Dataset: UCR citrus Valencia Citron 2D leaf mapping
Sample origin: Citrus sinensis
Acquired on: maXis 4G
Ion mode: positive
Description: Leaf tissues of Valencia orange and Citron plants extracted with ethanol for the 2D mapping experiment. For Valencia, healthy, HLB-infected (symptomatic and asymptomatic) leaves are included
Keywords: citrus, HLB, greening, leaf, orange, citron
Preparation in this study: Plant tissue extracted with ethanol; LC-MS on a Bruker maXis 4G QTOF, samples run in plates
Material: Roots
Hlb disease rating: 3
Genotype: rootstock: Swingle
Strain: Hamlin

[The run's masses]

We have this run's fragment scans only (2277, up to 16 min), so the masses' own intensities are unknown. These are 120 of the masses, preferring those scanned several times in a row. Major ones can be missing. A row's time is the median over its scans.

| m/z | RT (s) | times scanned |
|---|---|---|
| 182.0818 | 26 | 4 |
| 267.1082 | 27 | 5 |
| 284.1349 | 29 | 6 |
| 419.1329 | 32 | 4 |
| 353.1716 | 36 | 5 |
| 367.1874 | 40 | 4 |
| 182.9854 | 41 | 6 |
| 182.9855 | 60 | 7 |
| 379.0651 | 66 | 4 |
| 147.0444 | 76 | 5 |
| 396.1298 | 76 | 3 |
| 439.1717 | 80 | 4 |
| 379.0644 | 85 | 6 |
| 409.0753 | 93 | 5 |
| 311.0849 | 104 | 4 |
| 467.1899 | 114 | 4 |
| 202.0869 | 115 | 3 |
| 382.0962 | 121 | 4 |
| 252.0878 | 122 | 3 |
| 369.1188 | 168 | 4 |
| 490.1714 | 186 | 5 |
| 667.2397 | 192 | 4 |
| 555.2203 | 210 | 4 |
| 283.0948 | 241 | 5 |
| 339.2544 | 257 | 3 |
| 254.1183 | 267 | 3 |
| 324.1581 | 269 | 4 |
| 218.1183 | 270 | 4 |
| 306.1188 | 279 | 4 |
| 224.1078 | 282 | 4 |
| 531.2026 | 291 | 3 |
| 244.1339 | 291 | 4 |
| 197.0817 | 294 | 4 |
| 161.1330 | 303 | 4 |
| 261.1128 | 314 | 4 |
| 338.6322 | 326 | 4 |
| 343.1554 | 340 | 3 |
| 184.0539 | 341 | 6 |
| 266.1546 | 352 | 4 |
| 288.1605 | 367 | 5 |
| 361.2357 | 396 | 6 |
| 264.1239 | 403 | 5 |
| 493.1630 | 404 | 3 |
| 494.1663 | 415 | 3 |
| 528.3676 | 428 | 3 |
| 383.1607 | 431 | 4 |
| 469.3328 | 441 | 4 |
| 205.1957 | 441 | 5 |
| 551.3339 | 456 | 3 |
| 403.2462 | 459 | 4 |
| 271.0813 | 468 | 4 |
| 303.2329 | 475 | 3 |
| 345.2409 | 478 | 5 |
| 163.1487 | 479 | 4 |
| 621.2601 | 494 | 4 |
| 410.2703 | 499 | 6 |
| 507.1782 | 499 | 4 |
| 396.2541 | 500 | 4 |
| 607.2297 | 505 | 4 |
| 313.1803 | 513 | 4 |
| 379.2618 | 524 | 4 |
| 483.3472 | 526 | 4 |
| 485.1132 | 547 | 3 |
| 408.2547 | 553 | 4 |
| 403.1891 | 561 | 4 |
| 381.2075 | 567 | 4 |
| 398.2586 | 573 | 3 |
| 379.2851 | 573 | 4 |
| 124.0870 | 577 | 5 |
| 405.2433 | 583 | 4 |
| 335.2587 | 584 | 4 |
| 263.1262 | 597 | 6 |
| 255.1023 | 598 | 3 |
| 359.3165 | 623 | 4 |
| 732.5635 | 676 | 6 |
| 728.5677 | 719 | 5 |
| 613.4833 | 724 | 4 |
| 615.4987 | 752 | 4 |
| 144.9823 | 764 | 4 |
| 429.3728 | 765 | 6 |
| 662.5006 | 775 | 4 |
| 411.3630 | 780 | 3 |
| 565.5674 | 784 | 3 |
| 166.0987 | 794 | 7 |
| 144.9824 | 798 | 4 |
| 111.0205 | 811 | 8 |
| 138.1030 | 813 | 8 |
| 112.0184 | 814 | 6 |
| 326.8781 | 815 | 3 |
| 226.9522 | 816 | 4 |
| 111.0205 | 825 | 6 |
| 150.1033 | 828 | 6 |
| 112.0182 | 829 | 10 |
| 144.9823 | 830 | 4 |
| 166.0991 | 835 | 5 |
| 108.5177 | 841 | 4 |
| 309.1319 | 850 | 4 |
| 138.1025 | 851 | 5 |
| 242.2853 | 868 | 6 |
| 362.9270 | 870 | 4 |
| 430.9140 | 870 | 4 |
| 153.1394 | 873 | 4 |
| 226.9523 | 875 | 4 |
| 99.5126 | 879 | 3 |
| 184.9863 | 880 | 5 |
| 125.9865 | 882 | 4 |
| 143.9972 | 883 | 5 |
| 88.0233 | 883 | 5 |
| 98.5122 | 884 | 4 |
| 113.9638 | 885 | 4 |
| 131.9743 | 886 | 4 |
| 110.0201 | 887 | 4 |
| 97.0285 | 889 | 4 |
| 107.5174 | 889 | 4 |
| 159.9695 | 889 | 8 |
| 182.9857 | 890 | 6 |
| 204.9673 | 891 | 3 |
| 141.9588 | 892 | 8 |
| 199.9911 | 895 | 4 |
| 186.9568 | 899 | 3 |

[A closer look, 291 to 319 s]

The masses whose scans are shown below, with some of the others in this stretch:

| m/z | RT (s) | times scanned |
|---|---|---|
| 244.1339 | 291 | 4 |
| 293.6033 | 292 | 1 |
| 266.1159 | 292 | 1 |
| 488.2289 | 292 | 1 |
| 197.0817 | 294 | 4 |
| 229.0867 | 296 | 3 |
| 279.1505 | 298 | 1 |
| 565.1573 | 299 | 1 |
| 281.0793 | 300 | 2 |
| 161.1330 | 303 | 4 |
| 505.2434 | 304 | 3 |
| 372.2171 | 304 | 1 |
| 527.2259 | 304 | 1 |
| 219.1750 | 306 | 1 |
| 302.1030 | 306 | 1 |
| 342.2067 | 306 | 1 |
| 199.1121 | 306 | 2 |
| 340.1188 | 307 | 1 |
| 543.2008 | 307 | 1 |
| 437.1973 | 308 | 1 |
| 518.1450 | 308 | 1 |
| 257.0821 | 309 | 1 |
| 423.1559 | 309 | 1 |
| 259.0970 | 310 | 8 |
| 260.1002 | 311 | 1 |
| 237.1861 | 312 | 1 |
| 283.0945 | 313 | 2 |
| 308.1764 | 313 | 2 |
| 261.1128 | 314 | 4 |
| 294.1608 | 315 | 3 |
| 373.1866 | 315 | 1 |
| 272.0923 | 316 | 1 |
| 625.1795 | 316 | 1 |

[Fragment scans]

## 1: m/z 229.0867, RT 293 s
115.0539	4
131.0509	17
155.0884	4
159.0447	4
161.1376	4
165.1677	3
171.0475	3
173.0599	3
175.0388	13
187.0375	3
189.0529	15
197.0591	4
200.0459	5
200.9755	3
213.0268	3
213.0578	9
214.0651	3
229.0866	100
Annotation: Composition C14H13O3+; not identified further.

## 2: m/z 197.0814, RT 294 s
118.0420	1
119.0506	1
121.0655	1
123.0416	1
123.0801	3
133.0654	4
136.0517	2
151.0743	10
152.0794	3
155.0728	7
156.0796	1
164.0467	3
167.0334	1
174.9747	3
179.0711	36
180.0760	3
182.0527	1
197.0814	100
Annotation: C10H13O4+; most likely C10H12O4 as [M+H]+. No structure assigned. A better scan would help confirm this. Estimated probability 0.87.
Ranked candidates for C10H12O4 [M+H]+: Xanthoxylin, COc1cc(O)c(C(C)=O)c(OC)c1 (21%); 2',6'-Dimethoxy-4'-hydroxyacetophenone, COc1cc(O)cc(OC)c1C(C)=O (5%); Ebracteolata cpd B, COc1cc(O)c(C)c(O)c1C(C)=O (3%); other (71%)
Peak assignments: 197.0814 C10H13O4+ (precursor); 179.0711 C10H11O3+ loss of H2O; 133.0654 C9H9O+ loss of CH2O2 + H2O; 123.0801 C8H11O+ loss of C2H2O3

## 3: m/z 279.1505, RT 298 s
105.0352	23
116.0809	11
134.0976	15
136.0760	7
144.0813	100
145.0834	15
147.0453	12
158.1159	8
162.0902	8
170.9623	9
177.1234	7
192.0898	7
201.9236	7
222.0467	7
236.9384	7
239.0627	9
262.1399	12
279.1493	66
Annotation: C18H19N2O+; most likely C18H18N2O as [M+H]+. No structure assigned. A better scan would help confirm this. Estimated probability 0.77.
Ranked candidates for C18H18N2O [M+H]+: N-[2-(1H-indol-3-yl)ethyl]-2-phenylacetamide, O=C(Cc1ccccc1)NCCc1c[nH]c2ccccc12 (21%); other (79%)
Peak assignments: 279.1493 C18H19N2O+ (precursor); 144.0813 C10H10N+; 136.0760 C8H10NO+; 134.0976 C9H12N+

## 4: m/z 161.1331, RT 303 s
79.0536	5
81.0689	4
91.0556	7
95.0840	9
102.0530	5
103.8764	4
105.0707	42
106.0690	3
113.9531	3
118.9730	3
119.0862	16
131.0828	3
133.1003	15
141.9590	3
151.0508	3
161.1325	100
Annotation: Composition C12H17+; not identified further. A better scan would help confirm this. Estimated probability 0.98.
Ranked candidates for C12H18O [M+H-H2O]+: 1-ethenyl-2-methyl-5-prop-1-en-2-ylcyclohex-2-en-1-ol, C=CC1(O)CC(C(=C)C)CC=C1C (12%); CC1(C)C2CC=C(C3(O)CC3)C1C2 (6%); 3-(6,6-dimethyl-2-bicyclo[3.1.1]hept-2-enyl)prop-2-en-1-ol, CC1(C)C2CC=C(C=CCO)C1C2 (3%); 4,7-dimethyl-2,3,4,4a,5,6-hexahydronaphthalen-2-ol, CC1=CC2=CC(O)CC(C)C2CC1 (3%); other (76%)
Peak assignments: 161.1325 C12H17+ (precursor); 119.0862 C9H11+ loss of C3H6; 105.0707 C8H9+ loss of C4H8; 79.0536 C6H7+ loss of C6H10

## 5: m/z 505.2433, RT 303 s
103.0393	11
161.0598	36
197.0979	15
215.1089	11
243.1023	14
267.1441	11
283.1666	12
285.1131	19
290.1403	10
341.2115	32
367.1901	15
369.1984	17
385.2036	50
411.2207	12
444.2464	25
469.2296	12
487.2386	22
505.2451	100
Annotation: Best ion formula, uncertain: C27H37O9+. A better scan would help confirm this.

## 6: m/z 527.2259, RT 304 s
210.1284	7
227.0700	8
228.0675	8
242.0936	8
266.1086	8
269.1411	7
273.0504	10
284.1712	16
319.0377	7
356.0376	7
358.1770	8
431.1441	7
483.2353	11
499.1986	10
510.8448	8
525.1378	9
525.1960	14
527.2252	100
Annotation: Composition C27H36NaO9+; not identified further. Another ion of the same compound would help confirm this.

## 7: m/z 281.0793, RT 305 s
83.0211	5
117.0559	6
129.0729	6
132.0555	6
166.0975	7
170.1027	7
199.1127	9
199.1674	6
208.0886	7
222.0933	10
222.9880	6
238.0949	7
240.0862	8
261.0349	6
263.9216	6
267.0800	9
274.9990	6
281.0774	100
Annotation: Composition C15H14NaO4+; not identified further. Another ion of the same compound would help confirm this.

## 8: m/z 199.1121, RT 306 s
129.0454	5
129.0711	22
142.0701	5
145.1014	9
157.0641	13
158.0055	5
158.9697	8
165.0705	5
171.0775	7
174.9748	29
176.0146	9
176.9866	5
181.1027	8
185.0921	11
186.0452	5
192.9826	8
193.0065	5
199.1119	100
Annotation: Best ion formula, uncertain: C14H15O+. A better scan would help confirm this.

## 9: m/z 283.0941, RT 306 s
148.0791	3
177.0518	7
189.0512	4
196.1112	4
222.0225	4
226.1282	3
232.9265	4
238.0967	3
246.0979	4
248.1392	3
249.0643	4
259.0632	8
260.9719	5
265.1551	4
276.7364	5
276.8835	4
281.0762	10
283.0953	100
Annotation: Composition C15H16NaO4+; not identified further. Another ion of the same compound would help confirm this.

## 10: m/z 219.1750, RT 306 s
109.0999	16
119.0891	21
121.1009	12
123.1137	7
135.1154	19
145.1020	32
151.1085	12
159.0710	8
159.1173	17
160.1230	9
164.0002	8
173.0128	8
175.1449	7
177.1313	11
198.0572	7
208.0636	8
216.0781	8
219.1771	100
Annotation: By mass alone: 159.1173 C12H15+, 121.1009 C9H13+.

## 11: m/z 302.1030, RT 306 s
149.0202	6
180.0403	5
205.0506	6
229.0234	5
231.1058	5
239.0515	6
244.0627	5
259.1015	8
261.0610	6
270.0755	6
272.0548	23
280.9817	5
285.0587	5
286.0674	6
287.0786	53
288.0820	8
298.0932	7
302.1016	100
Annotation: Best ion formula, uncertain: C16H16NO5+.

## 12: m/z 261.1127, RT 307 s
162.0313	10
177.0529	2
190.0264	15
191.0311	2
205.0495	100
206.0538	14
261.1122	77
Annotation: C15H17O4+; most likely C15H16O4 as [M+H]+. No structure assigned. Estimated probability 0.97.
Peak assignments: 261.1122 C15H17O4+ (precursor); 205.0495 C11H9O4+ loss of C4H8; 190.0264 C10H6O4+•; 162.0313 C9H6O3+•

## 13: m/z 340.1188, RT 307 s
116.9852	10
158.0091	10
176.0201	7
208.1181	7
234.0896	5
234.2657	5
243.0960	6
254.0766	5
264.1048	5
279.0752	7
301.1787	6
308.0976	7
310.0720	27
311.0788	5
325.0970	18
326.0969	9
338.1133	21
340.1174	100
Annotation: Best ion formula, uncertain: C19H18NO5+.

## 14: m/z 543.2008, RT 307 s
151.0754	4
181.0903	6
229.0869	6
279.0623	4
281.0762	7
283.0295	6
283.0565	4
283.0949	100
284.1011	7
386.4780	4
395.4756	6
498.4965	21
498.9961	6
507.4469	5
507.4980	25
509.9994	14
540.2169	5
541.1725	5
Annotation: Best ion formula, uncertain: C30H32NaO8+. Estimated probability 0.59.
Peak assignments: 283.0949 C15H16NaO4+; 229.0869 C14H13O3+; 151.0754 C9H11O2+

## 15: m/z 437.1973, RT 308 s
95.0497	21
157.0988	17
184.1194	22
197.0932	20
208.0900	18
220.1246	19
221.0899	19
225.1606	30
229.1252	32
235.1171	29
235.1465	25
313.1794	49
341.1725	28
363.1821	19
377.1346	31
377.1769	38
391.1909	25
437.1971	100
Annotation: Best ion formula, uncertain: C26H29O6+. A better scan would help confirm this.

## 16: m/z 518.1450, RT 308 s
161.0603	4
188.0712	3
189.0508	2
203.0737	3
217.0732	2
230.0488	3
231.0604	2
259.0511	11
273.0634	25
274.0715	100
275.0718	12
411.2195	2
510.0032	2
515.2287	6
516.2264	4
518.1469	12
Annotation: C28H24NO9+; most likely C28H23NO9 as [M+H]+. No structure assigned. Estimated probability 0.94.
Ranked candidates for C28H23NO9 [M+H]+: COc1cc(O)c2c(=O)c3ccc(O)c(OC4c5c(ccc6ccc(=O)oc56)OC(C)(C)C4O)c3[nH]c2c1 (25%); Cn1c2cc(O)cc(O)c2c(=O)c2ccc(O)c(OC3c4c(ccc5ccc(=O)oc45)OC(C)(C)C3O)c21 (in silico) (3%); other (72%)
Peak assignments: 518.1469 C28H24NO9+ (precursor); 274.0715 C14H12NO5+; 273.0634 C14H11NO5+•; 161.0603 C10H9O2+

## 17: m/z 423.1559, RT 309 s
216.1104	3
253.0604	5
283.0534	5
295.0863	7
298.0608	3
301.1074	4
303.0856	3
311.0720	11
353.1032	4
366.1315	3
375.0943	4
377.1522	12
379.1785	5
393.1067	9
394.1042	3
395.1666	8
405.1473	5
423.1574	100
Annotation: Best ion formula, uncertain: C23H23N2O6+.

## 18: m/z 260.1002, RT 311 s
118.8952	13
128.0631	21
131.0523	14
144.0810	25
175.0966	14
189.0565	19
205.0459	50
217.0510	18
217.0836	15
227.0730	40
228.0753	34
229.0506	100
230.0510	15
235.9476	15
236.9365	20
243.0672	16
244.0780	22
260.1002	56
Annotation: Best ion formula, uncertain: C15H15O4+. What was isolated is the M+1 isotope of that ion.

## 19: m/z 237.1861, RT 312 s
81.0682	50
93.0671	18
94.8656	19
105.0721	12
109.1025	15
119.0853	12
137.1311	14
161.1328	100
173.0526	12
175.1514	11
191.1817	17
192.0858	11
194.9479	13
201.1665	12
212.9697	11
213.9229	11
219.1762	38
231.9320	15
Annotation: Composition C15H25O2+; not identified further.

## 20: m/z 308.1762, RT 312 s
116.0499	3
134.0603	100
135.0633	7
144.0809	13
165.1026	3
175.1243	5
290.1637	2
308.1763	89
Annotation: Likely Evodiamide, CNc1ccccc1C(=O)N(C)CCc1c[nH]c2ccccc12 (C19H21N3O, [M+H]+). Estimated probability 0.74.
Ranked candidates for C19H21N3O [M+H]+: Evodiamide, CNc1ccccc1C(=O)N(C)CCc1c[nH]c2ccccc12 (74%); other (26%)
Peak assignments: 308.1763 C19H22N3O+ (precursor); 144.0809 C10H10N+ from *CCc1c[nH]c2ccccc12; 134.0603 C8H8NO+ from *C(=O)c1ccccc1NC

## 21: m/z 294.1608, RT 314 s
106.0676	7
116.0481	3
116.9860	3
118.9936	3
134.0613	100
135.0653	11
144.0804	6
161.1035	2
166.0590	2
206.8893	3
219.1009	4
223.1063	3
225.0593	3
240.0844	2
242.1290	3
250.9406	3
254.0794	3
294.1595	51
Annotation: Composition C18H20N3O+; not identified further. A better scan would help confirm this.

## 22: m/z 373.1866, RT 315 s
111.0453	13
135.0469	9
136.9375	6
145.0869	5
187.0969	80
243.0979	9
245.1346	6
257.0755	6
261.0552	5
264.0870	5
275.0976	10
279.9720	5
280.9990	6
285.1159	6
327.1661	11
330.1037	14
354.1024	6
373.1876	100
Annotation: Best ion formula, uncertain: C18H29O8+. Estimated probability 0.57.
Peak assignments: 373.1876 C18H29O8+ (precursor); 187.0969 C9H15O4+; 145.0869 C7H13O3+

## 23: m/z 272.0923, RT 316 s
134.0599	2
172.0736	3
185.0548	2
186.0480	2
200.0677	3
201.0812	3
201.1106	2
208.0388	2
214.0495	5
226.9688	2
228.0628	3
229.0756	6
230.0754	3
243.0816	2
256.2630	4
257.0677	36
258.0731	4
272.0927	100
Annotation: C15H14NO4+; most likely C15H13NO4 as [M+H]+. No structure assigned. Estimated probability 0.77.
Peak assignments: 272.0927 C15H14NO4+ (precursor); 257.0677 C14H11NO4+•; 214.0495 C12H8NO3+ loss of C3H6O; 134.0599 C8H8NO+

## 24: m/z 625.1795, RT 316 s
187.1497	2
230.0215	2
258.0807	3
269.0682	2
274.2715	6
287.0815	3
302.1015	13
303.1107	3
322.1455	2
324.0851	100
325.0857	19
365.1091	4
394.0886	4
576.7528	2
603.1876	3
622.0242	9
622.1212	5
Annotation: Composition C32H30N2NaO10+; not identified further. Estimated probability 0.98.
Peak assignments: 324.0851 C16H15NNaO5+

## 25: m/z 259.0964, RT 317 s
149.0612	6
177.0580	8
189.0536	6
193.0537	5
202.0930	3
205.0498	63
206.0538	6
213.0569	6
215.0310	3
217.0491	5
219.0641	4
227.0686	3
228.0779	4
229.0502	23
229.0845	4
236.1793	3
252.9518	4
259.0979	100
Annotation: Composition C15H15O4+; not identified further. A better scan would help confirm this. Estimated probability 0.96.
Ranked candidates for C15H14O4 [M+H]+: 5-Methoxyseselin, COc1cc2c(c3oc(=O)ccc13)C=CC(C)(C)O2 (9%); Alloxanthoxyletin, COc1cc2oc(=O)ccc2c2c1C=CC(C)(C)O2 (6%); other (85%)
Peak assignments: 259.0979 C15H15O4+ (precursor); 229.0502 C13H9O4+ loss of C2H6; 217.0491 C12H9O4+ loss of C3H6; 205.0498 C11H9O4+ loss of C4H6

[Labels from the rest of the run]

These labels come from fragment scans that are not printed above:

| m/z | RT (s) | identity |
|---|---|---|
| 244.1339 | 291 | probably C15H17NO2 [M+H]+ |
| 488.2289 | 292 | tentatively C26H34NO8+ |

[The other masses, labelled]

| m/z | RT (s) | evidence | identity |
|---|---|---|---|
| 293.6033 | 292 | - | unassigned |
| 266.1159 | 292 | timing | probably [M+Na]+ of the molecule that gives 244.1339 (C15H17NO2) |
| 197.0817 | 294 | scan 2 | probably C10H12O4 [M+H]+ |
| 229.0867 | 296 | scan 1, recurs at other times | probably C14H13O3+ (perhaps background, or a peak's tail) |
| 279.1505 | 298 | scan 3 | probably C18H18N2O [M+H]+ |
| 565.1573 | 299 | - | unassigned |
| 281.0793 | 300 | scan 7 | probably C15H14NaO4+ |
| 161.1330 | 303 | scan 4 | probably C12H17+ |
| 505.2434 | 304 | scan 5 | tentatively C27H37O9+ |
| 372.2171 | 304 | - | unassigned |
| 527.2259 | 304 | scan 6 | probably C27H36NaO9+ |
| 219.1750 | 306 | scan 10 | unassigned |
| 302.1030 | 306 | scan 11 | tentatively C16H16NO5+ |
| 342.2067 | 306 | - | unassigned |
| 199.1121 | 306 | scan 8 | tentatively C14H15O+ |
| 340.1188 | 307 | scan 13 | tentatively C19H18NO5+ |
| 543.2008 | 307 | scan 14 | tentatively C30H32NaO8+ |
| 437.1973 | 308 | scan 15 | tentatively C26H29O6+ |
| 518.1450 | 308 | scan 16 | probably C28H23NO9 [M+H]+ |
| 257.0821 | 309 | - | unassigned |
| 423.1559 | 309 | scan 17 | tentatively C23H23N2O6+ |
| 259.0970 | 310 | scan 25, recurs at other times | probably C15H15O4+ (perhaps background, or a peak's tail) |
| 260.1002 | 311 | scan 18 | perhaps an isotope peak of C15H15O4+ |
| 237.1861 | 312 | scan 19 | probably C15H25O2+ |
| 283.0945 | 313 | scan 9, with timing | probably [M+Na]+ of the molecule that gives 261.1128 (C15H16O4) |
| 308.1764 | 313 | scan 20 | likely Evodiamide, C19H21N3O [M+H]+ |
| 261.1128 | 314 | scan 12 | probably C15H16O4 [M+H]+ |
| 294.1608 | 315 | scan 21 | probably C18H20N3O+ |
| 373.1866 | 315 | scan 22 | tentatively C18H29O8+ |
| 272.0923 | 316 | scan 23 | probably C15H13NO4 [M+H]+ |
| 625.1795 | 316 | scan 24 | C32H30N2NaO10+ |

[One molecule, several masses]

- At 291 s, 2 masses probably come from one molecule, C15H17NO2: 244.1339 [M+H]+ and 266.1159 [M+Na]+.
- At 314 s, 2 masses probably come from one molecule, C15H16O4: 261.1128 [M+H]+ and 283.0945 [M+Na]+.